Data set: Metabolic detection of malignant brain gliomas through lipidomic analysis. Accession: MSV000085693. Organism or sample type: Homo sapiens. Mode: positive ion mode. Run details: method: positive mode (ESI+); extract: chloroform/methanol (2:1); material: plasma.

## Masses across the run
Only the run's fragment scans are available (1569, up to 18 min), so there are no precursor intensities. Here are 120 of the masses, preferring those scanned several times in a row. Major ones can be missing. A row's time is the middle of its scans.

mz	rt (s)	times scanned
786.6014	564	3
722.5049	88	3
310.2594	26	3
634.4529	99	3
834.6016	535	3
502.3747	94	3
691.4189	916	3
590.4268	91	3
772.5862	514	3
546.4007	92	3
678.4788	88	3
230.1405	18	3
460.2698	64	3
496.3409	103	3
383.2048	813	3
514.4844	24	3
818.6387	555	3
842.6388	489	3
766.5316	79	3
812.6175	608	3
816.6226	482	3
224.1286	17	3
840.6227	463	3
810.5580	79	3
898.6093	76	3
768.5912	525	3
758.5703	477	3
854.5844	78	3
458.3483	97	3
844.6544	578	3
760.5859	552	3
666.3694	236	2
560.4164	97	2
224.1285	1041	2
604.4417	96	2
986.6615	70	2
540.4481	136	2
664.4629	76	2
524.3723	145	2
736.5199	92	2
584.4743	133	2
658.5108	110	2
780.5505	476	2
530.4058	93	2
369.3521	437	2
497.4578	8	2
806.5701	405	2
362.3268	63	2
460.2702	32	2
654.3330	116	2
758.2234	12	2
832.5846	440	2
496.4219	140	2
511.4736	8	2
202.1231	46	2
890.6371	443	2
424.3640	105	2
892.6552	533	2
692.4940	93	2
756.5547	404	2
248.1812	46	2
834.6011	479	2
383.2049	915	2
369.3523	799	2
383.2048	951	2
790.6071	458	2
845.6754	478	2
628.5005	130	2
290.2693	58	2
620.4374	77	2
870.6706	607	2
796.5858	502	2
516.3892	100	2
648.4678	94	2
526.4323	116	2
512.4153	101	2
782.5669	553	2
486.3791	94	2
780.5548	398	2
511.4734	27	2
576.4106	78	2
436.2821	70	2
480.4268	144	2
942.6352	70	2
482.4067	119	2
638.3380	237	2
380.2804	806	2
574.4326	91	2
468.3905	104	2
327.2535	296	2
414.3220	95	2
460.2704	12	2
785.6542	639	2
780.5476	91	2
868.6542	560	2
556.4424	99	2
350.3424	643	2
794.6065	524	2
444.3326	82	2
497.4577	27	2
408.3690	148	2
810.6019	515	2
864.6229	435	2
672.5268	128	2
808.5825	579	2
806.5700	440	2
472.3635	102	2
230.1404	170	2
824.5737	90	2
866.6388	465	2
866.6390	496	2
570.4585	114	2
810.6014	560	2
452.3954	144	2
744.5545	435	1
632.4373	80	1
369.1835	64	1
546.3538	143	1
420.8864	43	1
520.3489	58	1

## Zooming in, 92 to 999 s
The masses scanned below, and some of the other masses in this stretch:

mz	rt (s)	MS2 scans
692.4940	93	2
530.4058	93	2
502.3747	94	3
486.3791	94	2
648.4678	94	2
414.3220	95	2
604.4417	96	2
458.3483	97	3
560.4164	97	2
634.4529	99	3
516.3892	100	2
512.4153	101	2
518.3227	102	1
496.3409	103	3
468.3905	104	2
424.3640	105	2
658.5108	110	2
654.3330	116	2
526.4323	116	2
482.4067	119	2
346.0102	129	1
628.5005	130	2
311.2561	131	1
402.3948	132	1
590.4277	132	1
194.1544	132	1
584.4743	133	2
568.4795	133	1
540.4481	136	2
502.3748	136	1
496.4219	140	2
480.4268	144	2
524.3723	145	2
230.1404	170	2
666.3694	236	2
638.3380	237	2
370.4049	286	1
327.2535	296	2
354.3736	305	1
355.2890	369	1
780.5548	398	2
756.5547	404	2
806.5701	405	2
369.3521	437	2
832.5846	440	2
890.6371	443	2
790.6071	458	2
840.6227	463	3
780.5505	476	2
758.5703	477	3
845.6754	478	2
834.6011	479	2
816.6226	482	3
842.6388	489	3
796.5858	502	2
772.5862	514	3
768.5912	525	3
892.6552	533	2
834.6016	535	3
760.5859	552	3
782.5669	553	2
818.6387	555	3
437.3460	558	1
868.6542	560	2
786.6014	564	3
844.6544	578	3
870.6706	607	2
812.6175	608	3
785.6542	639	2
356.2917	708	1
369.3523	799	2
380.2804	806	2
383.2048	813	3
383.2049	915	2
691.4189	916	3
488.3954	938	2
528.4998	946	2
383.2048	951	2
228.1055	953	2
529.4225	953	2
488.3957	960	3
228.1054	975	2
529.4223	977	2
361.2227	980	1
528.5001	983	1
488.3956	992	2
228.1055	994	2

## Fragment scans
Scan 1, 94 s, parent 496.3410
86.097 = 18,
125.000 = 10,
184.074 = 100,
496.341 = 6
lysophosphatidylcholine; LPC 16:0; C24H50NO7P; [M+H]+. The spectrum gives chain length, not branching or attachment site.
Fragment ions:
- m/z 86.097 C5H12N+
- m/z 125.000 C2H6O4P+
- m/z 184.074 C5H15NO4P+
- m/z 496.341 C24H51NO7P+ (precursor)

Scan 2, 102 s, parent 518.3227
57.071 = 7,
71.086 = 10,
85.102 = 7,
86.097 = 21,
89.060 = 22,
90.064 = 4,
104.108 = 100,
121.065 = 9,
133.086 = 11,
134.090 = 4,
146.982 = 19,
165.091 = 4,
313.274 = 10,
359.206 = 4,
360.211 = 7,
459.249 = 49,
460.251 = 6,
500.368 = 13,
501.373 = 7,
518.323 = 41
Appears at about the same time as scan 1, and the two masses fit one molecule, C24H50NO7P, as [M+H]+ there and [M+Na]+ here. Tentative: LPC 16:0 (C24H50NO7P, [M+Na]+). Compound class: lysophosphatidylcholine.
Fragment ions:
- m/z 57.071 C4H9+
- m/z 71.086 C5H11+
- m/z 86.097 C5H12N+
- m/z 104.108 C5H14NO+
- m/z 146.982 C2H5NaO4P+
- m/z 459.249 C21H41NaO7P+ loss of C3H9N
- m/z 518.323 C24H50NNaO7P+ (precursor)

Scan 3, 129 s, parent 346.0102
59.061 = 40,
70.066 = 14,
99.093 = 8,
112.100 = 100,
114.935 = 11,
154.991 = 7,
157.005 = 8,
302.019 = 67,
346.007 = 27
Reads as iron adduct ion (FeC10H14N2O8+).

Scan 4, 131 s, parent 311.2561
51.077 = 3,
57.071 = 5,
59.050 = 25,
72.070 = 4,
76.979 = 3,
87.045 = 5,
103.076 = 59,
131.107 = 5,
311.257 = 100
By mass alone: 131.107 C7H15O2+, 103.076 C5H11O2+, 87.045 C4H7O2+.

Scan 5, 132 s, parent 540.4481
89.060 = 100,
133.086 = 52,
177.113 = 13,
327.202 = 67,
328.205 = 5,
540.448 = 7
[M+NH4]+ of C28H58O8; a weak lead is CCCCCCCCCCCCCCOCCOCCOCCOCCOCCOCCOCCO or something close to it. Likely class: Organooxygen compounds.
Fragment ions:
- m/z 327.202 C14H31O8+
- m/z 540.448 C28H62NO8+ (precursor)

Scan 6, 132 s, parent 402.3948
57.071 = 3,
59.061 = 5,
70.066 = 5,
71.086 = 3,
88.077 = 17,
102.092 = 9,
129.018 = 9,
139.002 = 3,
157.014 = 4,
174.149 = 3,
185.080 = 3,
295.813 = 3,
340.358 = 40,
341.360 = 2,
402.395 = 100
[M+H]+ of C24H51NO3; a weak lead is 2-[2-(2-hydroxyethoxy)ethyl-octadecylamino]ethanol, CCCCCCCCCCCCCCCCCCN(CCO)CCOCCO or something close to it. Likely class: Organonitrogen compounds.
Fragment ions:
- m/z 57.071 C4H9+
- m/z 70.066 C4H8N+
- m/z 71.086 C5H11+
- m/z 88.077 C4H10NO+
- m/z 102.092 C5H12NO+
- m/z 340.358 C22H46NO+ loss of C2H6O2
- m/z 402.395 C24H52NO3+ (precursor)

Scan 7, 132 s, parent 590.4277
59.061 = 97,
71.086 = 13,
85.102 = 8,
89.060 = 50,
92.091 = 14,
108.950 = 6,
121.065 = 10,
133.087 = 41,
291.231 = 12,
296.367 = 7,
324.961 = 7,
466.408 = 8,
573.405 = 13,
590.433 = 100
Best ion formula, uncertain: C31H60NO9+. The call may need more than this one scan.
Fragment ions:
- m/z 71.086 C5H11+
- m/z 85.102 C6H13+
- m/z 121.065 C8H9O+
- m/z 573.405 C31H57O9+ loss of NH3
- m/z 590.433 C31H60NO9+ (precursor)
Possible structures for C31H56O9 [M+NH4]+ (probability):
- CCCCCCCCCc1ccc(OCCOCCOCCOCCOCCOCCOCCOCCO)cc1: 30%
- CCCCCCCCCc1ccccc1OCCOCCOCCOCCOCCOCCOCCOCCO: 4%
- CCCCCCC(C)(C)c1ccc(OCCOCCOCCOCCOCCOCCOCCOCCO)cc1: 4%
- CCC(C)CCC(CC)c1ccc(OCCOCCOCCOCCOCCOCCOCCOCCO)cc1: 3%
- not listed: 59%

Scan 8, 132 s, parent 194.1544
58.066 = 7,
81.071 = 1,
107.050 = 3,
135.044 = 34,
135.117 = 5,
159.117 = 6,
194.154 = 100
Ion C12H20NO+, likely [M+H]+ of C12H19NO; structure open.

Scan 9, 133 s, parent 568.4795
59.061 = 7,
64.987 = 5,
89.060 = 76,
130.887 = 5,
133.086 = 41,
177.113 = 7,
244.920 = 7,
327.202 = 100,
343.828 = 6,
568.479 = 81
Ion C30H66NO8+, likely [M+NH4]+ of C30H62O8; structure open.
Fragment ions:
- m/z 327.202 C14H31O8+
- m/z 568.479 C30H66NO8+ (precursor)
Possible structures for C30H62O8 [M+NH4]+ (probability):
- CCCCCCCCCCCCCCCCOCCOCCOCCOCCOCCOCCOCCO: 43%
- CCCCCCCCC(CCCCCC)COCCOCCOCCOCCOCCOCCOCCO: 4%
- not listed: 53%

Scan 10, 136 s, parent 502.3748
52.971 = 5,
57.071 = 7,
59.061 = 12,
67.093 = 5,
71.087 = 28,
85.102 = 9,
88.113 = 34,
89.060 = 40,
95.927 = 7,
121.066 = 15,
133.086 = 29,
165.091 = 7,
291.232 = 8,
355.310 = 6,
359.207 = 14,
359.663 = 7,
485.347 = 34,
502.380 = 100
By mass alone: 133.086 C6H13O3+, 121.066 C8H9O+, 89.060 C4H9O2+, 88.113 C5H14N+, 85.102 C6H13+. Often a marker: 133.086 (polyethylene glycol unit), 89.060 (polyethylene glycol unit); isomers are possible.

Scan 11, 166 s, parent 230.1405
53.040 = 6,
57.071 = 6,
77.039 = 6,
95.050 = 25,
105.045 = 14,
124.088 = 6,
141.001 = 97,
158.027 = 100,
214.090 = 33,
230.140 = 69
By mass alone: 124.088 C6H10N3+, 105.045 C6H5N2+, 95.050 C6H7O+.

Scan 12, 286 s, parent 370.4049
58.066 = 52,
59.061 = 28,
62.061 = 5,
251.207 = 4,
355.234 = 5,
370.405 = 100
Best ion formula, uncertain: C24H52NO+.
Fragment ions:
- m/z 58.066 C3H8N+
- m/z 62.061 C2H8NO+
- m/z 370.405 C24H52NO+ (precursor)

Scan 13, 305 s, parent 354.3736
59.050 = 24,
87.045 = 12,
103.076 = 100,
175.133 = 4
By mass alone: 103.076 C5H11O2+, 87.045 C4H7O2+.

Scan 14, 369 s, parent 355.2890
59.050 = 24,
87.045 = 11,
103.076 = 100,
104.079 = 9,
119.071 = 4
Ion C17H40NO6+, likely [M+NH4]+ of C17H36O6; structure open. What was isolated is the M+1 isotope of that ion.

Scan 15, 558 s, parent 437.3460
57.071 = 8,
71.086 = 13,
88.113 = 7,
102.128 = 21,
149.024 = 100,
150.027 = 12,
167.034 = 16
Ion formula C26H46NO4+; adduct and structure open. What was isolated is the M+1 isotope of that ion.

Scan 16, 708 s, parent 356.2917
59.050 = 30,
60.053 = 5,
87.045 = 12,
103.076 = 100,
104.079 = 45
By mass alone: 103.076 C5H11O2+, 87.045 C4H7O2+.

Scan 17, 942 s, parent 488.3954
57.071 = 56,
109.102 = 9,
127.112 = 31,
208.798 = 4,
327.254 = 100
Best ion formula, uncertain: C27H54NO6+.
Fragment ions:
- m/z 57.071 C4H9+
- m/z 109.102 C8H13+
- m/z 127.112 C8H15O+
- m/z 327.254 C19H35O4+ loss of C8H19NO2

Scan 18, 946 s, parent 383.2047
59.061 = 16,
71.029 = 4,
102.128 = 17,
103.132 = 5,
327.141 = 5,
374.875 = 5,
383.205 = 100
Best ion formula, uncertain: C18H32NaO7+. A better scan would help confirm this.

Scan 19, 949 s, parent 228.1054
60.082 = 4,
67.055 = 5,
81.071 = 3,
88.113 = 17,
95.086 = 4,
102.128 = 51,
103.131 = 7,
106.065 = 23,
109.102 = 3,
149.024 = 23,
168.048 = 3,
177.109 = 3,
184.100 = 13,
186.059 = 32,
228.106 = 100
Candidate ion formulas, none certain: C11H18NO2S+, score 0.86. Top candidate: [M+H]+ of C11H17NO2S. Assuming C11H18NO2S+: assigned ions: 186.059 C8H12NO2S+, 168.048 C8H10NOS+, 109.102 C8H13+, 106.065 C7H8N+, 95.086 C7H11+, 88.113 C5H14N+, 81.071 C6H9+, 67.055 C5H7+, 60.082 C3H10N+. Neutral losses: C3H6 to 186.059.

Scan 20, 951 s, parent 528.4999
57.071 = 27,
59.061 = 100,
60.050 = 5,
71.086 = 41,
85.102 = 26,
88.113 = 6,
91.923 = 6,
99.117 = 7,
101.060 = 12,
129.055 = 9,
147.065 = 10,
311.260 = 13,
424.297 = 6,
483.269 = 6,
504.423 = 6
Ion formula C32H66NO4+; adduct and structure open. A better scan would help confirm this. Some main peaks are unassigned, so the spectrum may be mixed.

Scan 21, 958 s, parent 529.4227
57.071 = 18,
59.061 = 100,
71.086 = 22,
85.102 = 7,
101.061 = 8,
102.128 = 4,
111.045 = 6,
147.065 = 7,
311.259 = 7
Best ion formula, uncertain: C29H57N2O6+. Another ion of the same compound would help confirm this.
Fragment ions:
- m/z 57.071 C4H9+
- m/z 59.061 C2H7N2+
- m/z 71.086 C5H11+
- m/z 85.102 C6H13+
- m/z 101.061 C5H9O2+
- m/z 102.128 C6H16N+
- m/z 111.045 C6H7O2+
- m/z 147.065 C6H11O4+
- m/z 311.259 C19H35O3+

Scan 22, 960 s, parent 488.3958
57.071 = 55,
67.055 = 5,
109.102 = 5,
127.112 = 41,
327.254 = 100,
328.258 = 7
Best ion formula, uncertain: C27H54NO6+.
Fragment ions:
- m/z 57.071 C4H9+
- m/z 67.055 C5H7+
- m/z 109.102 C8H13+
- m/z 127.112 C8H15O+
- m/z 327.254 C19H35O4+ loss of C8H19NO2

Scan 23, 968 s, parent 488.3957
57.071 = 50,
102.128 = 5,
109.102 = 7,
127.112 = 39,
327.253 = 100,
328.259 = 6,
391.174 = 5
Best ion formula, uncertain: C27H54NO6+.

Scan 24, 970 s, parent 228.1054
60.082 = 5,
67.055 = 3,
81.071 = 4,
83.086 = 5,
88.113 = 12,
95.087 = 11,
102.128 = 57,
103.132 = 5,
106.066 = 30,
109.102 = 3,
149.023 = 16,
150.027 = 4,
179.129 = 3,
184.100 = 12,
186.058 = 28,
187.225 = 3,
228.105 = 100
Neutral losses: C3H6 to 186.058. By mass alone: 109.102 C8H13+, 106.066 C7H8N+, 102.128 C6H16N+, 95.087 C7H11+, 88.113 C5H14N+, 83.086 C6H11+, 67.055 C5H7+, 60.082 C3H10N+.

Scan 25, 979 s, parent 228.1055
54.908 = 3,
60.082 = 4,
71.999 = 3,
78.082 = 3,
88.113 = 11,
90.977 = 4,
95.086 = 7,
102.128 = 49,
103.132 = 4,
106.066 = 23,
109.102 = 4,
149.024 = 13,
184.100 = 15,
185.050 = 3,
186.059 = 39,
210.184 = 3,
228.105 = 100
Candidate ion formulas, none certain: C11H18NO2S+, score 0.81. Top candidate: [M+H]+ of C11H17NO2S. Assuming C11H18NO2S+: fragments: 186.059 C8H12NO2S+, 109.102 C8H13+, 106.066 C7H8N+, 95.086 C7H11+, 88.113 C5H14N+, 60.082 C3H10N+. Neutral losses: C3H6 to 186.059.

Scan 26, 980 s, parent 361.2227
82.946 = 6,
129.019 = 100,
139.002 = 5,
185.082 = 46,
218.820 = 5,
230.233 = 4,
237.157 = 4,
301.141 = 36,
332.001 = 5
Likely Tributyl citrate, CCCCOC(=O)CC(O)(CC(=O)OCCCC)C(=O)OCCCC (C18H32O7, [M+H]+). Another ion of the same compound would help confirm this.
Fragment ions:
- m/z 129.019 C5H5O4+
- m/z 185.082 C9H13O4+ loss of C9H20O3

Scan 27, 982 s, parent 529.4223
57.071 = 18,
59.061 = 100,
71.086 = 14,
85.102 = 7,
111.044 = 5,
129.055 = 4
Best ion formula, uncertain: C29H57N2O6+. Another ion of the same compound would help confirm this.
Fragment ions:
- m/z 57.071 C4H9+
- m/z 59.061 C2H7N2+
- m/z 71.086 C5H11+
- m/z 85.102 C6H13+
- m/z 111.044 C6H7O2+
- m/z 129.055 C6H9O3+

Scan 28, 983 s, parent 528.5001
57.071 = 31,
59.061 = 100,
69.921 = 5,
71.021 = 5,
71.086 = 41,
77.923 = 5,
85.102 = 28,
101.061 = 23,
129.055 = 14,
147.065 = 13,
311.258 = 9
Ion C32H66NO4+, likely [M+NH4]+ of C32H62O4; structure open. Likely class: Fatty Acyls.
Fragment ions:
- m/z 57.071 C4H9+
- m/z 71.086 C5H11+
- m/z 85.102 C6H13+
- m/z 101.061 C5H9O2+
- m/z 129.055 C6H9O3+
- m/z 147.065 C6H11O4+
Possible structures for C32H62O4 [M+NH4]+ (probability):
- bis(11-methyldodecyl) hexanedioate, CC(C)CCCCCCCCCCOC(=O)CCCCC(=O)OCCCCCCCCCCC(C)C: 16%
- ditridecyl hexanedioate, CCCCCCCCCCCCCOC(=O)CCCCC(=O)OCCCCCCCCCCCCC: 12%
- not listed: 72%

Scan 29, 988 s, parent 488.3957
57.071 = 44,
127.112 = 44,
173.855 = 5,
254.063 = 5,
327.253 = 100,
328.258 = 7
Best ion formula, uncertain: C27H54NO6+.

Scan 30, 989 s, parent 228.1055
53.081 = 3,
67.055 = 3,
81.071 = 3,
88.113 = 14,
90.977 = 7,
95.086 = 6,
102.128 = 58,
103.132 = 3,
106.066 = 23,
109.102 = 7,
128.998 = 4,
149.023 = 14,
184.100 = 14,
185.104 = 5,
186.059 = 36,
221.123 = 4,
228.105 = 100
Candidate ion formulas, none certain: C11H18NO2S+, score 0.86. Top candidate: [M+H]+ of C11H17NO2S. Assuming C11H18NO2S+: peaks explained: 186.059 C8H12NO2S+, 109.102 C8H13+, 106.066 C7H8N+, 95.086 C7H11+, 88.113 C5H14N+, 81.071 C6H9+, 67.055 C5H7+. Neutral losses: C3H6 to 186.059.

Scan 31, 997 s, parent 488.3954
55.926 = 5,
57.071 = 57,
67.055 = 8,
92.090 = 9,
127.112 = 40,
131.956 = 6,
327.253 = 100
Best ion formula, uncertain: C27H54NO6+.

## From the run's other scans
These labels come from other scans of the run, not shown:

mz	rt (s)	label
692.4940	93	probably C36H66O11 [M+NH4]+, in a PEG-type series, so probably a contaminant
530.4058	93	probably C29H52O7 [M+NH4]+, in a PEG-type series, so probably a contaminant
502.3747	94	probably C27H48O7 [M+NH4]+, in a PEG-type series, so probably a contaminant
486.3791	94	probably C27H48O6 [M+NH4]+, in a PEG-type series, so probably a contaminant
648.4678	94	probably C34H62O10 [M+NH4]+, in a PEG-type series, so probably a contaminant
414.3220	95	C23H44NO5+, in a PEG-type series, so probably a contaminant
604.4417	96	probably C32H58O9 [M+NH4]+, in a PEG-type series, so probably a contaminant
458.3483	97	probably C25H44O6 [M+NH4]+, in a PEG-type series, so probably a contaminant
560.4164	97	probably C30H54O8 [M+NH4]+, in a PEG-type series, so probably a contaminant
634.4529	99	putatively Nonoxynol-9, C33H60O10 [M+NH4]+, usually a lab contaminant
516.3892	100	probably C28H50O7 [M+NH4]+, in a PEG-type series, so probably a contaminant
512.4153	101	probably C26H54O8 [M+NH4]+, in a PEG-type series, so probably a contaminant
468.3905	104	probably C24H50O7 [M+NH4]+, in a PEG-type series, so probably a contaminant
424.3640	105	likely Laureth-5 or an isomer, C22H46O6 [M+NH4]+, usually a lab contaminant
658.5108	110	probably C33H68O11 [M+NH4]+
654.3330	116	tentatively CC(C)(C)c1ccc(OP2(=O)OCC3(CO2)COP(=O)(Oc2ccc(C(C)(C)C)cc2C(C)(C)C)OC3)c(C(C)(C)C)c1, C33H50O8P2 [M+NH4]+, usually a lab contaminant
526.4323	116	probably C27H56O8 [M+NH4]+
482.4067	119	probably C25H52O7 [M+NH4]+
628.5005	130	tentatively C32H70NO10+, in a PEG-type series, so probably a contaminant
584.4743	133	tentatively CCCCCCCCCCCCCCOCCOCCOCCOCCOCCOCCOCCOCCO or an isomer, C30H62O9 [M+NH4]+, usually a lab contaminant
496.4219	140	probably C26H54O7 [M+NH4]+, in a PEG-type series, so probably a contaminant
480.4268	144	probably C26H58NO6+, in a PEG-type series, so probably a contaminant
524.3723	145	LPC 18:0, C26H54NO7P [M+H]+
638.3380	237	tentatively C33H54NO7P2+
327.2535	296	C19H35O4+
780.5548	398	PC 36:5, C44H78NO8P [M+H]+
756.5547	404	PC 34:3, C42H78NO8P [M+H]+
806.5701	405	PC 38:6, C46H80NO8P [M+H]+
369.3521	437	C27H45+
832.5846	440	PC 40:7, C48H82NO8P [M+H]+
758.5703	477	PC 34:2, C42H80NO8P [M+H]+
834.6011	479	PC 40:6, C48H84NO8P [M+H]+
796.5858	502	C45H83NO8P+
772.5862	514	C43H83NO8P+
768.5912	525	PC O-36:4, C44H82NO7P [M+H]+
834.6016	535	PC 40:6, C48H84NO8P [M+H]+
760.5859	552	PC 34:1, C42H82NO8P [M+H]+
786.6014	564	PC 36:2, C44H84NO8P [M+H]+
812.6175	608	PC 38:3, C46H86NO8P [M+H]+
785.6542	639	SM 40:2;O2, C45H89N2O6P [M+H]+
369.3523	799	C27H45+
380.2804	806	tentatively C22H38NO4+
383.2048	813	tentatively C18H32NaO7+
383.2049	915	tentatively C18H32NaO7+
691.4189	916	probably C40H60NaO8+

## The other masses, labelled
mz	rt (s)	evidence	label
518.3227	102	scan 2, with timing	probably [M+Na]+ of the molecule that gives 496.3409 (LPC 16:0)
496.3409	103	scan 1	LPC 16:0, C24H50NO7P [M+H]+
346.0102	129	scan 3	probably an iron adduct ion
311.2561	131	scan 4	unassigned
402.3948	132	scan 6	tentatively 2-[2-(2-hydroxyethoxy)ethyl-octadecylamino]ethanol or an isomer, C24H51NO3 [M+H]+, usually a lab contaminant
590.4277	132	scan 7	tentatively C31H60NO9+, in a PEG-type series, so probably a contaminant
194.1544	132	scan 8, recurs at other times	probably C12H19NO [M+H]+ (perhaps background, or a peak's tail)
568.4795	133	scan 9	probably C30H62O8 [M+NH4]+, in a PEG-type series, so probably a contaminant
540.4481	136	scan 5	tentatively CCCCCCCCCCCCCCOCCOCCOCCOCCOCCOCCOCCO or an isomer, C28H58O8 [M+NH4]+, usually a lab contaminant
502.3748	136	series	likely a PEG-type polymer or detergent, one of a series with steps of C2H4O
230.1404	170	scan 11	unassigned
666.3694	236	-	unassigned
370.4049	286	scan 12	tentatively C24H52NO+
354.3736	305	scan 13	unassigned
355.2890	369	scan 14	perhaps an isotope peak of C17H40NO6+
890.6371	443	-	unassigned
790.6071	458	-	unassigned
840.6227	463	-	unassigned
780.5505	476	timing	probably [M+Na]+ of the molecule that gives 758.5703 (PC 34:2)
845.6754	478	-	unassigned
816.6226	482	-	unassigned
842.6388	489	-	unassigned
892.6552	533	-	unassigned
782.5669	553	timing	probably [M+Na]+ of the molecule that gives 760.5859 (PC 34:1)
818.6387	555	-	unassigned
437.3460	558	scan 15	perhaps an isotope peak of C26H46NO4+
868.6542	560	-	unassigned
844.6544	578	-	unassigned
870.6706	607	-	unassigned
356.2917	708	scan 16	unassigned
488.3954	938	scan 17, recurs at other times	tentatively C27H54NO6+ (perhaps background, or a peak's tail)
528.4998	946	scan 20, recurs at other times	probably C32H66NO4+ (the spectrum may be mixed) (perhaps background, or a peak's tail)
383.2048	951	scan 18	tentatively C18H32NaO7+
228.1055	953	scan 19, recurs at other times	unassigned (perhaps background, or a peak's tail)
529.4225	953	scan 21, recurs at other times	tentatively C29H57N2O6+ (perhaps background, or a peak's tail)
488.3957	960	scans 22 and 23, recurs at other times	tentatively C27H54NO6+ (perhaps background, or a peak's tail)
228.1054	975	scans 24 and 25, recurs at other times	unassigned (perhaps background, or a peak's tail)
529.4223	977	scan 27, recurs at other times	tentatively C29H57N2O6+ (perhaps background, or a peak's tail)
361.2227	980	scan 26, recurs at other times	likely Tributyl citrate, C18H32O7 [M+H]+, usually a lab contaminant (perhaps background, or a peak's tail)
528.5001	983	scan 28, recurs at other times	probably C32H62O4 [M+NH4]+ (perhaps background, or a peak's tail)
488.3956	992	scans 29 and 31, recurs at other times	tentatively C27H54NO6+ (perhaps background, or a peak's tail)
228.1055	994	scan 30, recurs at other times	unassigned (perhaps background, or a peak's tail)

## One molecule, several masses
- At 103 s, 2 masses probably come from one molecule, LPC 16:0 (C24H50NO7P): 496.3409 [M+H]+ and 518.3227 [M+Na]+.
- At 477 s, 2 masses probably come from one molecule, PC 34:2 (C42H80NO8P): 758.5703 [M+H]+ and 780.5505 [M+Na]+.
- At 552 s, 2 masses probably come from one molecule, PC 34:1 (C42H82NO8P): 760.5859 [M+H]+ and 782.5669 [M+Na]+.